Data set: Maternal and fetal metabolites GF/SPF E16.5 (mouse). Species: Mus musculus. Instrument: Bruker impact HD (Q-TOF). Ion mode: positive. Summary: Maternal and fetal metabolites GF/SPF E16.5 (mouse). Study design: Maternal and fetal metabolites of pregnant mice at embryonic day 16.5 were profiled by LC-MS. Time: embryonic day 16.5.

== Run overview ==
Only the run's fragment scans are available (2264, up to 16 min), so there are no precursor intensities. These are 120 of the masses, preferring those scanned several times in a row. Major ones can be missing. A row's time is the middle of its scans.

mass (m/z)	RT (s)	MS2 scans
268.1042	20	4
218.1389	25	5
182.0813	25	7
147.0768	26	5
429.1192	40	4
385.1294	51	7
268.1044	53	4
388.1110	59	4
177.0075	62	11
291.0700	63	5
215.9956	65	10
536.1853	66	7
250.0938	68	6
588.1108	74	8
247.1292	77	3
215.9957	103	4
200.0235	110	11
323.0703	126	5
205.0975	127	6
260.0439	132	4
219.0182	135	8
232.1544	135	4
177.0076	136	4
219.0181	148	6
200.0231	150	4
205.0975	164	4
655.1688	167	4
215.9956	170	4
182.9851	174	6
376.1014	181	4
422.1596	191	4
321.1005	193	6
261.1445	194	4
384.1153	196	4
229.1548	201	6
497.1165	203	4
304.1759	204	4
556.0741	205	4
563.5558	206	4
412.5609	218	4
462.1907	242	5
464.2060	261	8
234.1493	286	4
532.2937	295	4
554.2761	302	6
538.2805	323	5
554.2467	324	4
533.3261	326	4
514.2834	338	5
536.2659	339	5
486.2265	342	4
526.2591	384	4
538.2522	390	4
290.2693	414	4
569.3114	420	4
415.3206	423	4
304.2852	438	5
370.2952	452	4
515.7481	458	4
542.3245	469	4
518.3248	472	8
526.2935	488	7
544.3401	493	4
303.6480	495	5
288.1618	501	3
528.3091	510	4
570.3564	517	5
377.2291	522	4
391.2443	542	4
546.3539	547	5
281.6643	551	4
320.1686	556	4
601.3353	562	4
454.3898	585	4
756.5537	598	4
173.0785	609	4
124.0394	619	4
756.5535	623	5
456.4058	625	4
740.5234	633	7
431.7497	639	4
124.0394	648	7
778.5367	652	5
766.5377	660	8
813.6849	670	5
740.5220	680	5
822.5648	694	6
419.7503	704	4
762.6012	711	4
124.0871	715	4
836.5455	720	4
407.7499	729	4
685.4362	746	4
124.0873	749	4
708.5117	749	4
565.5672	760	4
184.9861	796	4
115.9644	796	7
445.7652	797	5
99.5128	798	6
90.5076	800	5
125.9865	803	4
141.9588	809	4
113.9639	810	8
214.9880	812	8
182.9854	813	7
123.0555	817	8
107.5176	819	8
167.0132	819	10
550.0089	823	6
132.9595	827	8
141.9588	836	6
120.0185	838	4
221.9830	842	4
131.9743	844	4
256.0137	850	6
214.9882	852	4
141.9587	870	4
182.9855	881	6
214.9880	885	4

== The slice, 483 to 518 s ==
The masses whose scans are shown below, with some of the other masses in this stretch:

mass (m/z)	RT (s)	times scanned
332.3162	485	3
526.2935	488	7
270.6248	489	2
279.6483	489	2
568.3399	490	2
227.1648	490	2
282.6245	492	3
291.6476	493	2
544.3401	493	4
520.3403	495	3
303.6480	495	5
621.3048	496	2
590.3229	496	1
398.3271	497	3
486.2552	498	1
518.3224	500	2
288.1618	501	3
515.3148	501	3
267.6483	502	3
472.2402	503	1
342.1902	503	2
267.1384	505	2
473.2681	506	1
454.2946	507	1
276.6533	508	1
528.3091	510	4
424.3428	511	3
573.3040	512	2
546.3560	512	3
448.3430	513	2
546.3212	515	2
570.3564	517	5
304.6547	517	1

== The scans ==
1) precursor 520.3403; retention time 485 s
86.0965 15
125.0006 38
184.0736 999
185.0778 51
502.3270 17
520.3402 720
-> Probably LPC 18:2, C26H50NO7P, as [M+H]+.

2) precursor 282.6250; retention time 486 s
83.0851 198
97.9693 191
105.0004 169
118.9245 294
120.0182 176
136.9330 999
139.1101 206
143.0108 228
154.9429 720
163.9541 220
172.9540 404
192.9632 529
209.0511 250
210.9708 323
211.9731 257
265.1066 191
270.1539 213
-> Likely inorganic or metal-containing ion.

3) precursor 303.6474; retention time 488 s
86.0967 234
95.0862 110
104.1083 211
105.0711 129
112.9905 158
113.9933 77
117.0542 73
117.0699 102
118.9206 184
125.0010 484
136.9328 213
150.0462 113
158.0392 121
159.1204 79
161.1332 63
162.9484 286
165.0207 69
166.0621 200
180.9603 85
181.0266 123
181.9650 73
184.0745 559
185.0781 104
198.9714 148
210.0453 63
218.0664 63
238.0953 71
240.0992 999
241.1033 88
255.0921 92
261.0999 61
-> By mass alone: 95.0862 C7H11+, 86.0967 C5H12N+.

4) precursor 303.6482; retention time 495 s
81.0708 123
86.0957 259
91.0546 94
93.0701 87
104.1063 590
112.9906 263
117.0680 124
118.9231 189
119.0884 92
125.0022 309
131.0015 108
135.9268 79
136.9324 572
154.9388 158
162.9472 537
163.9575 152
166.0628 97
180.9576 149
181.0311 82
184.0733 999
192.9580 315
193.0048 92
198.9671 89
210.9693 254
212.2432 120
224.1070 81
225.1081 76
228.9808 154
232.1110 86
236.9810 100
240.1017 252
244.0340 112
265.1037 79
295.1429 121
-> By mass alone: 93.0701 C7H9+, 91.0546 C7H7+, 86.0957 C5H12N+.

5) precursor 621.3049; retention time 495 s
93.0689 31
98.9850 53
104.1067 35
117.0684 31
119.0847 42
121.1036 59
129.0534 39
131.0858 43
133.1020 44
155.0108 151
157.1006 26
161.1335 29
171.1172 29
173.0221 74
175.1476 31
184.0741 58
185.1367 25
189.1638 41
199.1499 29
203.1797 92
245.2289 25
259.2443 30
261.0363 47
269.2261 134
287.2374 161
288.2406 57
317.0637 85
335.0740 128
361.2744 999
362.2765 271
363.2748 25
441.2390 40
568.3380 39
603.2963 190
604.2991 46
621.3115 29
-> Probably LPI 20:4, C29H49O12P, as [M+H]+.

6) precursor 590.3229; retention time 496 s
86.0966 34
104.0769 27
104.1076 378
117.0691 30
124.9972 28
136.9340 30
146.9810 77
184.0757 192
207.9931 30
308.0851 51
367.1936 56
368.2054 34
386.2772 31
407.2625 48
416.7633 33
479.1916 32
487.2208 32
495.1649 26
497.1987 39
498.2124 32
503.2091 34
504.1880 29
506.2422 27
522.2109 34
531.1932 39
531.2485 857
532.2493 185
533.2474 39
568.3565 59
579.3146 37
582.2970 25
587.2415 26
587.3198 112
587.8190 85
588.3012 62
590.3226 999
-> Losses from the precursor: C3H9N to 531.2485. Assigned product ions: 531.2485 C27H41NaO7P+, 184.0757 C12H10NO+, 104.1076 C5H14NO+. A weak lead: LPC 22:6, C30H50NO7P, [M+Na]+.

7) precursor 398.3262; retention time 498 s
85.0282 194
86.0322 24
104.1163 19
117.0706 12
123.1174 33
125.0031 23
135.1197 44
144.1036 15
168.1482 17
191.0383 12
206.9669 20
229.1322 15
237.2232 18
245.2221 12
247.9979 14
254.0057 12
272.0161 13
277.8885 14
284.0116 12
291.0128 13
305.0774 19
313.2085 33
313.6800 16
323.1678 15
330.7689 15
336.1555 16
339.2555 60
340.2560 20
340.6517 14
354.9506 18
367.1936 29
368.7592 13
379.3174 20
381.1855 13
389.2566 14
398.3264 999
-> Ion formula probably C23H44NO4+.

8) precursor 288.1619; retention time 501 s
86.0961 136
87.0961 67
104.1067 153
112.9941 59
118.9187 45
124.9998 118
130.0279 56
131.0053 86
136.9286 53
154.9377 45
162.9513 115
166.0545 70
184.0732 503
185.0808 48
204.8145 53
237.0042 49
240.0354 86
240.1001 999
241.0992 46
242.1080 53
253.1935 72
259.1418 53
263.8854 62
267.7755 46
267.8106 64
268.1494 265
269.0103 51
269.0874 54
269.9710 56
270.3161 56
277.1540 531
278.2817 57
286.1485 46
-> By mass alone: 104.1067 C5H14NO+, 86.0961 C5H12N+.

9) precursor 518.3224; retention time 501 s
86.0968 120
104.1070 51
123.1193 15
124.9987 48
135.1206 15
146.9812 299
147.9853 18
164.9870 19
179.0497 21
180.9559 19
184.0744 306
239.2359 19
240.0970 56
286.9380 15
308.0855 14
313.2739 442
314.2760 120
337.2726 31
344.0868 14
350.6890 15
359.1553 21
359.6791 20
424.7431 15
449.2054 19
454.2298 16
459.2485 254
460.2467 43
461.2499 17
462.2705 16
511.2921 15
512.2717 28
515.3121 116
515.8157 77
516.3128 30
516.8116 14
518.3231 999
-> Losses from the precursor: C3H9N to 459.2485. Probably LPC 16:0, C24H50NO7P, as [M+Na]+.

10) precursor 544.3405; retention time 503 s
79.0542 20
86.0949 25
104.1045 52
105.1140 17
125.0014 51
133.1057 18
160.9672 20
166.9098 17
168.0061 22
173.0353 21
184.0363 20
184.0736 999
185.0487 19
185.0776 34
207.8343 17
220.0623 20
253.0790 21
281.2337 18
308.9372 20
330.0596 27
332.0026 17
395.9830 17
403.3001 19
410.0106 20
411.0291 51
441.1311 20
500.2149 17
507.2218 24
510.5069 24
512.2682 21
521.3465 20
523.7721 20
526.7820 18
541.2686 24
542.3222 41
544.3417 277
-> A weak lead: LPC 20:4, C28H50NO7P, [M+H]+. This scan alone may not settle the call.

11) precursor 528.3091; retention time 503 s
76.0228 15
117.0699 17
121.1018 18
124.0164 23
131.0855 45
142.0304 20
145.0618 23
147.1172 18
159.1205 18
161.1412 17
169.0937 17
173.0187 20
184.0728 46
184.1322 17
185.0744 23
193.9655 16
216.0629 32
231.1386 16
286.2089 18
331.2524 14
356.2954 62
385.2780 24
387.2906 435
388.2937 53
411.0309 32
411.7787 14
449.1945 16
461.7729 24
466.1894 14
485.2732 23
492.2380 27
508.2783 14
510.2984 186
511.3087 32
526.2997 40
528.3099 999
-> Losses from the precursor: H2O to 510.2984, C2H8NO4P to 387.2906. Ion formula probably C27H47NO7P+. Class: Glycerophospholipids. This scan alone may not settle the call.

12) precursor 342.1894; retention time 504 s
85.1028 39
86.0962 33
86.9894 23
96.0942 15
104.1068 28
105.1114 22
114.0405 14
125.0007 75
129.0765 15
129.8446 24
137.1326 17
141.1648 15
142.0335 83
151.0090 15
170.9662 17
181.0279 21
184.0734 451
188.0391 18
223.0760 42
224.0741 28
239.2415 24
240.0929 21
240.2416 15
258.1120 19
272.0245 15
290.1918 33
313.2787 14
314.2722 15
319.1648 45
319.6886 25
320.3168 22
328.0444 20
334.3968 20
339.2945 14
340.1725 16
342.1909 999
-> By mass alone: 104.1068 C5H14NO+, 86.0962 C5H12N+.

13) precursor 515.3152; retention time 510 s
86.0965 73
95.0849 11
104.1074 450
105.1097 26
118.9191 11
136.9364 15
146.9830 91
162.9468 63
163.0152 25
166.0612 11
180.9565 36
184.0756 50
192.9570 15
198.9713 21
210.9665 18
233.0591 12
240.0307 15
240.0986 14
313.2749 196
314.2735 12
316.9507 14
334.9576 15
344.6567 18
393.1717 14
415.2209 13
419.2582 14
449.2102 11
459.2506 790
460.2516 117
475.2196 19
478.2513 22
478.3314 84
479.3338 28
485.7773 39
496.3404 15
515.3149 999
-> Losses from the precursor: C4H8 to 459.2506. By mass alone: 104.1074 C5H14NO+, 86.0965 C5H12N+.

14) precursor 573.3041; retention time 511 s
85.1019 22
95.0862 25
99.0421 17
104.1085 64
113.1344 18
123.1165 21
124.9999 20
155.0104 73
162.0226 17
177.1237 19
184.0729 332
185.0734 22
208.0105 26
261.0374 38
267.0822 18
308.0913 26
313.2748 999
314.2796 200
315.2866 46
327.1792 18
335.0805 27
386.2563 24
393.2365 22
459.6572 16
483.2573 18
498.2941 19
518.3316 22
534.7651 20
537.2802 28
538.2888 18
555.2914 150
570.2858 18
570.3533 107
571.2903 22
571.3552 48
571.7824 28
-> Losses from the precursor: H2O to 555.2914.

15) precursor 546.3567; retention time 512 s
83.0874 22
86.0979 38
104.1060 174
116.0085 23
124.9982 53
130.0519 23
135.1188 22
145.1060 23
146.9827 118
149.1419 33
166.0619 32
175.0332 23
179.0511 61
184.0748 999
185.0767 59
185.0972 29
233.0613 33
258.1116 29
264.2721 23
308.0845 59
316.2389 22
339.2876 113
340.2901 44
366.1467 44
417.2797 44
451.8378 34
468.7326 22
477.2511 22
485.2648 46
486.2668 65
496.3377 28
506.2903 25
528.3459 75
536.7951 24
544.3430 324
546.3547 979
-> Probably LPC 20:3, C28H52NO7P, as [M+H]+.

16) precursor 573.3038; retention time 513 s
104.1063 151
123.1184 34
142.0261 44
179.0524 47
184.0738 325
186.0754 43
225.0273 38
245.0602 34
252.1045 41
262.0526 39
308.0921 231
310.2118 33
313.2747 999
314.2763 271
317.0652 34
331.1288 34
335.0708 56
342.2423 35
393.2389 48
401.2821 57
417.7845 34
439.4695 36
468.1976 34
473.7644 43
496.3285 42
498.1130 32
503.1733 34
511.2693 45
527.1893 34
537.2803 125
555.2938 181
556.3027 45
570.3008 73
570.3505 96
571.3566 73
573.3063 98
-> Losses from the precursor: H2O to 555.2938. By mass alone: 104.1063 C5H14NO+.

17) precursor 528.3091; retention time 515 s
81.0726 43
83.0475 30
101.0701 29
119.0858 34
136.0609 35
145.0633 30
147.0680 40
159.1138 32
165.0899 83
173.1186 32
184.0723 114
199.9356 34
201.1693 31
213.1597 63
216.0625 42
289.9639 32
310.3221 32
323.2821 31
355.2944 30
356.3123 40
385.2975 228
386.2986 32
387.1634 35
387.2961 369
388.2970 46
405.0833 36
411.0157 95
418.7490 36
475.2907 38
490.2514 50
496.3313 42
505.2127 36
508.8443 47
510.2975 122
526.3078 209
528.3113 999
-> Losses from the precursor: H2O to 510.2975. Peaks explained: 510.2975 C27H45NO6P+, 216.0625 C5H15NO6P+. Ion formula probably C27H47NO7P+.

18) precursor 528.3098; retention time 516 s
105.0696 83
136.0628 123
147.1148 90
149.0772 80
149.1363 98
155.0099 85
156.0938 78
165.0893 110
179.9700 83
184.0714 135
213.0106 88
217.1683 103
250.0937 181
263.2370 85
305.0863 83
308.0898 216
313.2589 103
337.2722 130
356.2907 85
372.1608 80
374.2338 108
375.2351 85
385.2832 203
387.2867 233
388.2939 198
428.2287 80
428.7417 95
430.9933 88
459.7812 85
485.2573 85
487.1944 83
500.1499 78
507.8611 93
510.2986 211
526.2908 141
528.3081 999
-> Losses from the precursor: H2O to 510.2986. Ion formula probably C27H47NO7P+. This scan alone may not settle the call.

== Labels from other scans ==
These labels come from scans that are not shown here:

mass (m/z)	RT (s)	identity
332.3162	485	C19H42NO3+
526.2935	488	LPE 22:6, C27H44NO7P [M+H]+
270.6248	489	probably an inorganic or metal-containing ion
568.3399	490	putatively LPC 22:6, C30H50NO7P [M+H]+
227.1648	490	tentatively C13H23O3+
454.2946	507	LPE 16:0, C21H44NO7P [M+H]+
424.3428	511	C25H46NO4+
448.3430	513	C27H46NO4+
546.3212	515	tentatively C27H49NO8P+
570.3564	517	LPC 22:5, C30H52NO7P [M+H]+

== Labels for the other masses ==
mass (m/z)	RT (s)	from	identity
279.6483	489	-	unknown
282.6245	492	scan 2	probably an inorganic or metal-containing ion
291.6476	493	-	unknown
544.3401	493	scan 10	tentatively LPC 20:4, C28H50NO7P [M+H]+
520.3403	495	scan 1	likely LPC 18:2, C26H50NO7P [M+H]+
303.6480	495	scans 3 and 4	unknown
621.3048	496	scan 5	likely LPI 20:4, C29H49O12P [M+H]+
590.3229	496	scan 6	tentatively LPC 22:6, C30H50NO7P [M+Na]+
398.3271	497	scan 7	tentatively C23H44NO4+
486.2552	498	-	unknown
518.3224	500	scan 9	likely LPC 16:0, C24H50NO7P [M+Na]+
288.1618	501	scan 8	unknown
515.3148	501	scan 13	unknown
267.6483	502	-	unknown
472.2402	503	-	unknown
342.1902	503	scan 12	unknown
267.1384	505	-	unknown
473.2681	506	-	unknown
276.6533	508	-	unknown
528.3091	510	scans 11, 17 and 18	tentatively C27H47NO7P+
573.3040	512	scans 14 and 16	unknown
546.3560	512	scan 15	likely LPC 20:3, C28H52NO7P [M+H]+
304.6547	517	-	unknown